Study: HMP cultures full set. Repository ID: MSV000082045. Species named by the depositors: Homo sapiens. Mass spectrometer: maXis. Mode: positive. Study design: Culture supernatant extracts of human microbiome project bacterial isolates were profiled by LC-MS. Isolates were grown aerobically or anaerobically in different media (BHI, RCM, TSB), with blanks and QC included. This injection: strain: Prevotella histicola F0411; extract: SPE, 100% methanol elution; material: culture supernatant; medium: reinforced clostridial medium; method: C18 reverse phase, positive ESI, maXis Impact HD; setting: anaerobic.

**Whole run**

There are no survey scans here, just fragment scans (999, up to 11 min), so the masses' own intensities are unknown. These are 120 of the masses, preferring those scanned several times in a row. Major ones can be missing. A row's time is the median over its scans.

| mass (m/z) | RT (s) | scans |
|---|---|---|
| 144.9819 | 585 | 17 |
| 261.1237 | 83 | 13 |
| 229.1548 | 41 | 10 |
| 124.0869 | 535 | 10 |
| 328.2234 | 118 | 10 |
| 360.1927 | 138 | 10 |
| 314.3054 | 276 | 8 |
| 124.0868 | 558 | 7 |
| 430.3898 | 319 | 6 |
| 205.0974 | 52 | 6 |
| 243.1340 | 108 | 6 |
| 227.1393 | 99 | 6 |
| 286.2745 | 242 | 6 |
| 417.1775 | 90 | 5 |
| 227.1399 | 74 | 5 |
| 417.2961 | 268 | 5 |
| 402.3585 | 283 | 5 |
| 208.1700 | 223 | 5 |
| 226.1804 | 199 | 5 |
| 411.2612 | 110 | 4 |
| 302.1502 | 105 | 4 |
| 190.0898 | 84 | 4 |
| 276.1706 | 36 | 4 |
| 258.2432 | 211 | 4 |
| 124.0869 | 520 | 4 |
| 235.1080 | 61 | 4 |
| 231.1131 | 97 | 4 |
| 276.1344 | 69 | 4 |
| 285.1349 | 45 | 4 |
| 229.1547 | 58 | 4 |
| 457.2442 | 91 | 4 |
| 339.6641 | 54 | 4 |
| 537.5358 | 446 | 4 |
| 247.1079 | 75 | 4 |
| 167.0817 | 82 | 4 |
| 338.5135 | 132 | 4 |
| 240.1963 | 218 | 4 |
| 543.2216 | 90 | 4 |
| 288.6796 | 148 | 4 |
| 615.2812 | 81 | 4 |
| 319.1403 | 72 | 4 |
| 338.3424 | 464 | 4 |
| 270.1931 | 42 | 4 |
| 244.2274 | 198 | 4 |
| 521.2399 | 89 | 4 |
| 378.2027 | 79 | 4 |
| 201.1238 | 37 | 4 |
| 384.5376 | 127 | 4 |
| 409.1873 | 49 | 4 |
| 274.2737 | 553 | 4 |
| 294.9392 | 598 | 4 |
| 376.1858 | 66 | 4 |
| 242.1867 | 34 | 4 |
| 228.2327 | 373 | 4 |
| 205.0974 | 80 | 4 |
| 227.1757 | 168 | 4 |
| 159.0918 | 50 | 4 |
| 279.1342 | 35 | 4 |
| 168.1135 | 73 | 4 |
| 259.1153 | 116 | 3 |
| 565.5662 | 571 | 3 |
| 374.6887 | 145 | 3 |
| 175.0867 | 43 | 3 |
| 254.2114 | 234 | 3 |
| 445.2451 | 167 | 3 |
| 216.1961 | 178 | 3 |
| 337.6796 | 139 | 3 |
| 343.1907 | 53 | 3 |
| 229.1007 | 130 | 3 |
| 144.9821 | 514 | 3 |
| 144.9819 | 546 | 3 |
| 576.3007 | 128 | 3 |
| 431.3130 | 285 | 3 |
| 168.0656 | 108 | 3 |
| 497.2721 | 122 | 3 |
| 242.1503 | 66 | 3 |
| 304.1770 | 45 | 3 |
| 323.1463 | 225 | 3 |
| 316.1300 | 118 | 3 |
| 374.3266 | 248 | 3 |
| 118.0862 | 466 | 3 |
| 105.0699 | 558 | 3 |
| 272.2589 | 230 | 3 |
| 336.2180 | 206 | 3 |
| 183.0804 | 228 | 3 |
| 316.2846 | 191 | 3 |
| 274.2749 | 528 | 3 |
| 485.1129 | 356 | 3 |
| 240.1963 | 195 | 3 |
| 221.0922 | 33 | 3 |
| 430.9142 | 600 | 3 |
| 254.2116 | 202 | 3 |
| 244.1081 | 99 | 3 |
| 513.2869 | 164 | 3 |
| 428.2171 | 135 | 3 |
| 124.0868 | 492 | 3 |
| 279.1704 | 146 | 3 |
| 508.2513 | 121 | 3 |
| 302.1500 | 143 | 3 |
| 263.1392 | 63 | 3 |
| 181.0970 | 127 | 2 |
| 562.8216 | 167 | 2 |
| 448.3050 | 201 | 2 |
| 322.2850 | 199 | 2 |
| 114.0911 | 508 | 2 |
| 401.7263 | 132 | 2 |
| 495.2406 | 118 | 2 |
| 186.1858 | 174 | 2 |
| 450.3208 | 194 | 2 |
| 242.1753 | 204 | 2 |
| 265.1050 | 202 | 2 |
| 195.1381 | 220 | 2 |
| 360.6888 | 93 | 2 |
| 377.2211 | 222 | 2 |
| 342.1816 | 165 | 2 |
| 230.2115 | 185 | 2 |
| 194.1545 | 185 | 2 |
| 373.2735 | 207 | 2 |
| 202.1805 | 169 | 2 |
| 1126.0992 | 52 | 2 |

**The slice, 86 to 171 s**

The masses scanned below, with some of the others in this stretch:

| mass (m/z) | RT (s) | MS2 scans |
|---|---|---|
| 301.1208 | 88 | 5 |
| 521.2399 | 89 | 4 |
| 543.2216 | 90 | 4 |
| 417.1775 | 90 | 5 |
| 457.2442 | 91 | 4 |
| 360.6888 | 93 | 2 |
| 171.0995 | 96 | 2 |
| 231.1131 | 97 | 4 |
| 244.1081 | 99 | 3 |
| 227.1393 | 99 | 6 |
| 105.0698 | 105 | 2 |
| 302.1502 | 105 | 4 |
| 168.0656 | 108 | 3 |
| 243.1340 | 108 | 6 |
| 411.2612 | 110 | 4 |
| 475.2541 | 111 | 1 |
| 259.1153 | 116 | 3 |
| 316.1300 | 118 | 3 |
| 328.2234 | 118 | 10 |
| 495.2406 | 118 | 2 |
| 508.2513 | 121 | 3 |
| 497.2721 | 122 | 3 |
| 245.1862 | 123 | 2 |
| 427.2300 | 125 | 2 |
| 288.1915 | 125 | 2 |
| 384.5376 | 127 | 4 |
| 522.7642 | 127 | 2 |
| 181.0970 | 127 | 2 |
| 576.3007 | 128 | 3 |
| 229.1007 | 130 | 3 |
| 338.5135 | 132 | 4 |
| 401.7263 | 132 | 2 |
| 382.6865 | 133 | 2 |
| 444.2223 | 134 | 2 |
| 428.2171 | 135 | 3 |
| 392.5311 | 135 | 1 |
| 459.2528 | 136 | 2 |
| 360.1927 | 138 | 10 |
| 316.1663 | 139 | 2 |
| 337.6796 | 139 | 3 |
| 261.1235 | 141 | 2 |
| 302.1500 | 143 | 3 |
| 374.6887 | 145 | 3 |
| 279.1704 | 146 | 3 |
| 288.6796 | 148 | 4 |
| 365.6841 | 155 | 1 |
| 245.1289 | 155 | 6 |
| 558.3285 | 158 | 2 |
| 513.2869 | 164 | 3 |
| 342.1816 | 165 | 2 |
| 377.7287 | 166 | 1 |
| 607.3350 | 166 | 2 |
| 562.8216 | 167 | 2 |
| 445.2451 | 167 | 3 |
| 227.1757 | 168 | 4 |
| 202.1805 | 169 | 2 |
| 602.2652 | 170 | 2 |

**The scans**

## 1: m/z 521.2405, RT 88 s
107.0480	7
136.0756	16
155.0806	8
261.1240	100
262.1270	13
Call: The ion is C28H33N4O6+. Estimated probability 1.00. Likely class: Carboxylic acids and derivatives.
Fragment ions: 261.1240: C14H17N2O3+ | 155.0806: C7H11N2O2+ | 136.0756: C8H10NO+ | 107.0480: C7H7O+

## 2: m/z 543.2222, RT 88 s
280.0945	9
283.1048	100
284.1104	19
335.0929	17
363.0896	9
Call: The ion is C28H32N4NaO6+. Estimated probability 0.98. Likely class: Carboxylic acids and derivatives.

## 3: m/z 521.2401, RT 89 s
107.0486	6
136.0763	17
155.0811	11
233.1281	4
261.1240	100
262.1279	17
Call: The ion is C28H33N4O6+. Estimated probability 1.00. Likely class: Carboxylic acids and derivatives.
Fragment ions: 261.1240: C14H17N2O3+ | 233.1281: C13H17N2O2+ | 155.0811: C7H11N2O2+ | 136.0763: C8H10NO+ | 107.0486: C7H7O+

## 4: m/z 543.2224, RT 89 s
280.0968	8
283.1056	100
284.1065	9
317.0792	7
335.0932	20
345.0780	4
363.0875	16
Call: The ion is C28H32N4NaO6+. Estimated probability 0.98. Likely class: Carboxylic acids and derivatives.
Fragment ions: 363.0875: C21H15O6+ (loss of C7H17N4Na) | 345.0780: C13H14N4NaO6+ (loss of C15H18) | 335.0932: C12H16N4NaO6+ | 280.0968: C17H14NO3+

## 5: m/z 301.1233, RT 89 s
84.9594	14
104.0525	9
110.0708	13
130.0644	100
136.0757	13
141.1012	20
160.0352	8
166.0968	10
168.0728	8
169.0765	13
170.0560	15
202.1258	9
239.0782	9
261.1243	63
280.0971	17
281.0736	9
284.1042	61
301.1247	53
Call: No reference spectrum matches. Formula: undetermined.

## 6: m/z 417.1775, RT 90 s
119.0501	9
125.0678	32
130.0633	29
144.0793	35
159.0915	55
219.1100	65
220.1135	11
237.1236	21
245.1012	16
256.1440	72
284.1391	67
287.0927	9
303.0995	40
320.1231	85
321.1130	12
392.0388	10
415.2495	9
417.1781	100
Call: Tentatively O=C(O)CC(NC(=O)C(Cc1c[nH]c2ccccc12)NC(=O)C1CCCN1)C(=O)O or a related isomer (C20H24N4O6, [M+H]+). Estimated probability 0.56.
Fragment ions: 417.1781: C20H25N4O6+ precursor | 320.1231: C15H18N3O5+ (loss of C5H7NO) | 303.0995: C18H13N3O2+• | 284.1391: C16H18N3O2+ (loss of C4H7NO4) | 256.1440: C15H18N3O+ (loss of C5H7NO5) | 237.1236: C12H17N2O3+ (loss of C8H8N2O3) | 159.0915: C10H11N2+ | 144.0793: C10H10N+

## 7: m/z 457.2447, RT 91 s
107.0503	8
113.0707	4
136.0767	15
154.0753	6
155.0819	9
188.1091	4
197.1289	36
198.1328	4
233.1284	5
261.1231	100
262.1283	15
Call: Tentatively Mabetailiamide, CC(C)C1NC(=O)C2CCCN2C(=O)C(Cc2ccc(O)cc2)NC(=O)C2CCCN2C1=O or a related isomer (C24H32N4O5, [M+H]+). Estimated probability 0.58. Likely class: Carboxylic acids and derivatives.
Fragment ions: 261.1231: C14H17N2O3+ (loss of C10H16N2O2) | 233.1284: C13H17N2O2+ | 197.1289: C10H17N2O2+ | 155.0819: C7H11N2O2+ | 113.0707: C5H9N2O+

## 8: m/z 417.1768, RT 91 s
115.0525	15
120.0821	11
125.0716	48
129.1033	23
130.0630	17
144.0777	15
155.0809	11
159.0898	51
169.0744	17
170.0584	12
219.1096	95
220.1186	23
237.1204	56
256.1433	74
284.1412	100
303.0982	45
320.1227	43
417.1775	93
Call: Tentatively O=C(O)CC(NC(=O)C(Cc1c[nH]c2ccccc12)NC(=O)C1CCCN1)C(=O)O or a related isomer (C20H24N4O6, [M+H]+). Estimated probability 0.56.
Fragment ions: 417.1775: C20H25N4O6+ precursor | 320.1227: C15H18N3O5+ (loss of C5H7NO) | 303.0982: C15H15N2O5+ (loss of C5H10N2O) | 284.1412: C18H20O3+• | 256.1433: C15H18N3O+ (loss of C5H7NO5) | 220.1186: C9H18NO5+ (loss of C11H7N3O) | 169.0744: C11H9N2+ | 155.0809: C7H11N2O2+ | 125.0716: C6H9N2O+

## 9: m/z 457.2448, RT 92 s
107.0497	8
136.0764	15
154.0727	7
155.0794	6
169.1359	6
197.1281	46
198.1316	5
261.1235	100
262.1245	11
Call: Tentatively Mabetailiamide, CC(C)C1NC(=O)C2CCCN2C(=O)C(Cc2ccc(O)cc2)NC(=O)C2CCCN2C1=O or a related isomer (C24H32N4O5, [M+H]+). Estimated probability 0.59. Likely class: Carboxylic acids and derivatives.
Fragment ions: 261.1235: C14H17N2O3+ (loss of C10H16N2O2) | 197.1281: C10H17N2O2+ | 136.0764: C8H10NO+ | 107.0497: C7H7O+

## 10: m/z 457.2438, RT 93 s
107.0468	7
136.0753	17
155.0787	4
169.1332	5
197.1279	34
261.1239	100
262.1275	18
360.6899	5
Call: Tentatively Mabetailiamide, CC(C)C1NC(=O)C2CCCN2C(=O)C(Cc2ccc(O)cc2)NC(=O)C2CCCN2C1=O or a related isomer (C24H32N4O5, [M+H]+). Estimated probability 0.58. Likely class: Carboxylic acids and derivatives.
Fragment ions: 261.1239: C14H17N2O3+ (loss of C10H16N2O2) | 197.1279: C10H17N2O2+ | 169.1332: C9H17N2O+ | 136.0753: C8H10NO+

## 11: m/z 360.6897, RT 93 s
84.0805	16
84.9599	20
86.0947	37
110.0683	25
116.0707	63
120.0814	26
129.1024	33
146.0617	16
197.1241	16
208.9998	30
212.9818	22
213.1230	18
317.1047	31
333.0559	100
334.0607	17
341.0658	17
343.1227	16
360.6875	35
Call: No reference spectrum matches. Formula: undetermined. By mass alone: 120.0814 C8H10N+, 116.0707 C5H10NO2+, 84.0805 C5H10N+. Possible markers: 120.0814 (phenylalanine immonium), 84.0805 (lysine or pipecolate immonium).

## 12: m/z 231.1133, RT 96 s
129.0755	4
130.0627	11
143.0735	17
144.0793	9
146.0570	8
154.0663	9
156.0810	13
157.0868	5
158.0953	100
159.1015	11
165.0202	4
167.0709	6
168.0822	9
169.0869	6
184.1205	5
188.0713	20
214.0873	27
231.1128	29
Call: [M+H]+ of C13H14N2O2, probably Tetrahydroharman-3-carboxylic acid, CC1NC(C(=O)O)Cc2c1[nH]c1ccccc21. Estimated probability 0.80. Likely class: Harmala alkaloids.
Fragment ions: 231.1128: C13H15N2O2+ precursor | 214.0873: C13H12NO2+ (loss of NH3) | 188.0713: C11H10NO2+ (loss of C2H5N) | 158.0953: C11H12N+ (loss of C2H3NO2) | 156.0810: C11H10N+ (loss of C2H5NO2) | 144.0793: C10H10N+ (loss of C3H5NO2) | 143.0735: C10H9N+•
Structure candidates for C13H14N2O2 [M+H]+, most likely first: Tetrahydroharman-3-carboxylic acid, CC1NC(C(=O)O)Cc2c1[nH]c1ccccc21 (80%) | something else (20%)

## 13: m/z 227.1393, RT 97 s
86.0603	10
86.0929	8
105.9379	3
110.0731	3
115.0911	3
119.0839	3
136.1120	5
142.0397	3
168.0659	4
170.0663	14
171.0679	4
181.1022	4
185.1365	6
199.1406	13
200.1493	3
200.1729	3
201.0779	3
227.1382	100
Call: Ion C11H19N2O3+, likely [M+H]+ of C11H18N2O3; structure open.

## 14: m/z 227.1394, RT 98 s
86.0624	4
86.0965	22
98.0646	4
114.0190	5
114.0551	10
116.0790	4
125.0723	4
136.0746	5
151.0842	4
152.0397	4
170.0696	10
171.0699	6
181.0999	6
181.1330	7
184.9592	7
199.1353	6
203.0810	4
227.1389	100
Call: Ion formula probably C11H19N2O3+.

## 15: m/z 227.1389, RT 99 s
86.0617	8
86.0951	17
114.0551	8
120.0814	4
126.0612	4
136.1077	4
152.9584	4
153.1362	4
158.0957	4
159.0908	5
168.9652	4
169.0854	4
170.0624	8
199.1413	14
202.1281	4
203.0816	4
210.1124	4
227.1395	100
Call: Ion C11H19N2O3+, likely [M+H]+ of C11H18N2O3; structure open.

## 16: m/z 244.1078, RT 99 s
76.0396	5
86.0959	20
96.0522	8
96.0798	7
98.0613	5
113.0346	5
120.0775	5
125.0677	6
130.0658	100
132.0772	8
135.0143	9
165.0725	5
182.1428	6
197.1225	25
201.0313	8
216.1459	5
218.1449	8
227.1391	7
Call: Ion formula probably C13H14N3O2+. Estimated probability 0.63.
Fragment ions: 130.0658: C9H8N+ (loss of C4H6N2O2) | 113.0346: C4H5N2O2+ (loss of C9H9N) | 96.0798: C6H10N+ (loss of C7H4N2O2) | 76.0396: C2H6NO2+ (loss of C11H8N2)
Structure candidates for C13H13N3O2 [M+H]+, most likely first: 5-(1H-indol-3-ylmethyl)-3-methylimidazolidine-2,4-dione, CN1C(=O)NC(Cc2c[nH]c3ccccc23)C1=O (17%) | something else (83%)

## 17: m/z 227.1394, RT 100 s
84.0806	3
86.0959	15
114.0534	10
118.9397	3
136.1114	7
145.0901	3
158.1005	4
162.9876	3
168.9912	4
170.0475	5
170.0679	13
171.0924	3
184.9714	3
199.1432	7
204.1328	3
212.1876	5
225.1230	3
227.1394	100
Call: The ion is C11H19N2O3+. This scan alone may not settle the call.

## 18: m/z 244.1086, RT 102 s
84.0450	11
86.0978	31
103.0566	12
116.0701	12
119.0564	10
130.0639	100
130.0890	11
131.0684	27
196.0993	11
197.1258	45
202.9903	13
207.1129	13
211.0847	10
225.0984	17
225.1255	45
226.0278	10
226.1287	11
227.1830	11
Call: Ion formula probably C13H14N3O2+. This scan alone may not settle the call.

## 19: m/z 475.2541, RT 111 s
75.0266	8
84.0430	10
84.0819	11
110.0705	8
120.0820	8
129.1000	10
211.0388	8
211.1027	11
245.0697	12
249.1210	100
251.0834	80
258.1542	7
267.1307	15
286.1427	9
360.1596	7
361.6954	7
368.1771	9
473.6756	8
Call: Ion formula probably C22H36N4NaO6+. This scan alone may not settle the call. Estimated probability 0.90.
Fragment ions: 368.1771: C15H27N3NaO6+ (loss of C7H9N) | 211.1027: C5H15N4O5+ | 211.0388: C13H7O3+ | 110.0705: C5H8N3+

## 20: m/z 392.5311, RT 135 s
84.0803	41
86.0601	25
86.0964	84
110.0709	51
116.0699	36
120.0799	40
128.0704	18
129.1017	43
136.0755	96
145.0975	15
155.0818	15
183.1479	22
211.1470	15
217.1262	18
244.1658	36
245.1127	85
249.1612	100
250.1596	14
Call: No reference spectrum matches. Formula: undetermined. By mass alone: 120.0799 C8H10N+, 116.0699 C5H10NO2+, 86.0964 C5H12N+, 86.0601 C4H8NO+, 84.0803 C5H10N+. Possible markers: 120.0799 (phenylalanine immonium), 86.0964 (leucine or isoleucine immonium), 84.0803 (lysine or pipecolate immonium).

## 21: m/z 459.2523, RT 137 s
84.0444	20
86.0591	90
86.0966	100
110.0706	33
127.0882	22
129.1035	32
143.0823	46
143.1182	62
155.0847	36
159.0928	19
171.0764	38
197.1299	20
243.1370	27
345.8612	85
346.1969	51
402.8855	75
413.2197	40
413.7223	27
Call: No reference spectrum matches. Formula: undetermined. By mass alone: 155.0847 C12H11+, 143.1182 C7H15N2O+, 86.0966 C5H12N+, 86.0591 C4H8NO+, 84.0444 C4H6NO+. Possible markers: 86.0966 (leucine or isoleucine immonium), 84.0444 (glutamate or glutamine fragment).

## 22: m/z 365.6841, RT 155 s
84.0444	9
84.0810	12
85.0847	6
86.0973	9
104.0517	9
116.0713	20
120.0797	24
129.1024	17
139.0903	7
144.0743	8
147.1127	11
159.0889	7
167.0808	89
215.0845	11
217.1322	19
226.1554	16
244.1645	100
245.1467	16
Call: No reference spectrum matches. Formula: undetermined. By mass alone: 129.1024 C6H13N2O+, 116.0713 C5H10NO2+, 86.0973 C5H12N+, 84.0810 C5H10N+, 84.0444 C4H6NO+.

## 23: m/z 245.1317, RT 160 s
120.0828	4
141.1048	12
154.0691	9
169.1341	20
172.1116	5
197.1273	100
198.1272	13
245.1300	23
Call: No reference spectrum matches. Ranked ion formulas (unconfirmed): C11H21N2O2S+ 0.44. Neutral losses: CH4S to 197.1273. By mass alone: 169.1341 C9H17N2O+.

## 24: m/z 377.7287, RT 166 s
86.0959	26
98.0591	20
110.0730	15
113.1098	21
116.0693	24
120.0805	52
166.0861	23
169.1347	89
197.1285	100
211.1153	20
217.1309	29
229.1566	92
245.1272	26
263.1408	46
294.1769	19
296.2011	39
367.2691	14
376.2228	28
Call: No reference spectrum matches. Formula: undetermined. By mass alone: 120.0805 C8H10N+, 116.0693 C5H10NO2+, 86.0959 C5H12N+. Possible markers: 120.0805 (phenylalanine immonium), 86.0959 (leucine or isoleucine immonium).

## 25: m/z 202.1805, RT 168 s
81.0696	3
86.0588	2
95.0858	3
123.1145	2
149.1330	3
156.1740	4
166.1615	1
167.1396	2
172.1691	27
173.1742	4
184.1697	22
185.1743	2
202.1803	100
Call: A weak lead: SPB 11:1;O2, C11H23NO2, [M+H]+. Estimated probability 0.74.
Fragment ions: 202.1803: C11H24NO2+ precursor | 184.1697: C11H22NO+ (loss of H2O) | 172.1691: C10H22NO+ (loss of CH2O) | 156.1740: C10H22N+ (loss of CH2O2) | 149.1330: C11H17+ (loss of 2 H2O + NH3) | 95.0858: C7H11+ | 86.0588: C4H8NO+ (loss of C7H16O) | 81.0696: C6H9+

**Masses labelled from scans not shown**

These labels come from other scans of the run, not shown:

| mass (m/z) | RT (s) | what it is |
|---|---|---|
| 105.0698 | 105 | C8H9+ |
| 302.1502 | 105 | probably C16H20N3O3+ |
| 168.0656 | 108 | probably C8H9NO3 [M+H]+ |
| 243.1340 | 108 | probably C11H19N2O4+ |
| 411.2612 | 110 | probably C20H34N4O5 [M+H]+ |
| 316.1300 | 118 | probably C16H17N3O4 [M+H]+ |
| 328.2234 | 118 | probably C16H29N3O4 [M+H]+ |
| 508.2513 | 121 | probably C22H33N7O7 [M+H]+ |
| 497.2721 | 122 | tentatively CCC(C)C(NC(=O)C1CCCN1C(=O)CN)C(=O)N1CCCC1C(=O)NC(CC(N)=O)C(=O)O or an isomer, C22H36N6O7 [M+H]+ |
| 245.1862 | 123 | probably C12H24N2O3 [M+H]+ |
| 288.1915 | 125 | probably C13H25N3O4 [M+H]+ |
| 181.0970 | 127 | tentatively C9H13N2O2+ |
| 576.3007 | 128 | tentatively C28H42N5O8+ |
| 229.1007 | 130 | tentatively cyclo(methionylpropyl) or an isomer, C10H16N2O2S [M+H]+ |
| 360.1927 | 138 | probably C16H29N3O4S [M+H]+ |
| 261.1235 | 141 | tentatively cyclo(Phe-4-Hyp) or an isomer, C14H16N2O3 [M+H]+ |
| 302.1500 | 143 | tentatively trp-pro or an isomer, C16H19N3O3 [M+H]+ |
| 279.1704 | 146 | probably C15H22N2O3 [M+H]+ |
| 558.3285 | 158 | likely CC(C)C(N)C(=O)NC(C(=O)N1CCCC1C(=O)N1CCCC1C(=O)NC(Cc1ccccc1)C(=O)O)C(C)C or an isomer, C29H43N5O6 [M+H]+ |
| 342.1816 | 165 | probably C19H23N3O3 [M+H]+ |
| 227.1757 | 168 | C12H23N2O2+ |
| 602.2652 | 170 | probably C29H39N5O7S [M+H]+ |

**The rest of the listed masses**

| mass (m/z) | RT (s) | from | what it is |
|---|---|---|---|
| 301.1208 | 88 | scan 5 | unknown |
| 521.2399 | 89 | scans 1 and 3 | C28H33N4O6+ |
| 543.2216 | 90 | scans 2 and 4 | C28H32N4NaO6+ |
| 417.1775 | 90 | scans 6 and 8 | tentatively O=C(O)CC(NC(=O)C(Cc1c[nH]c2ccccc12)NC(=O)C1CCCN1)C(=O)O or an isomer, C20H24N4O6 [M+H]+ |
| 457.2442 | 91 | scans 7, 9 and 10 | tentatively Mabetailiamide or an isomer, C24H32N4O5 [M+H]+ |
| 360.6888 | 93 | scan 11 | unknown |
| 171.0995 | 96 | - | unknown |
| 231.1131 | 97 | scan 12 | likely Tetrahydroharman-3-carboxylic acid, C13H14N2O2 [M+H]+ |
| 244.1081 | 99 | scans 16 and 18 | tentatively C13H14N3O2+ |
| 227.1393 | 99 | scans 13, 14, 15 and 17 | probably C11H18N2O3 [M+H]+ |
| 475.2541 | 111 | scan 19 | tentatively C22H36N4NaO6+ |
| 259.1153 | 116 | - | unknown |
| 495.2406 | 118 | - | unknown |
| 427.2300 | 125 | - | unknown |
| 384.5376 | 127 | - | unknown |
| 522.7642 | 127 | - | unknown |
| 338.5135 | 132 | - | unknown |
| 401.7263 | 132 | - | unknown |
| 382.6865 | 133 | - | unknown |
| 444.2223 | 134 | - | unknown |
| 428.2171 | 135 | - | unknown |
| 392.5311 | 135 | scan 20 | unknown |
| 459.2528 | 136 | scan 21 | unknown |
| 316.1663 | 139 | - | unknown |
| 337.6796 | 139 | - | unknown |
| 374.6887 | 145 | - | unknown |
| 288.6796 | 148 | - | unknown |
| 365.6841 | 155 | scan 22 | unknown |
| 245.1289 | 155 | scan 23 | unknown |
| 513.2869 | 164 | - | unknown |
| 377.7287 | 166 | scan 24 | unknown |
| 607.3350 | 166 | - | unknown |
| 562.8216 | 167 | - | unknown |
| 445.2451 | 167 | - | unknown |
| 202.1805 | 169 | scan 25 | tentatively SPB 11:1;O2, C11H23NO2 [M+H]+ |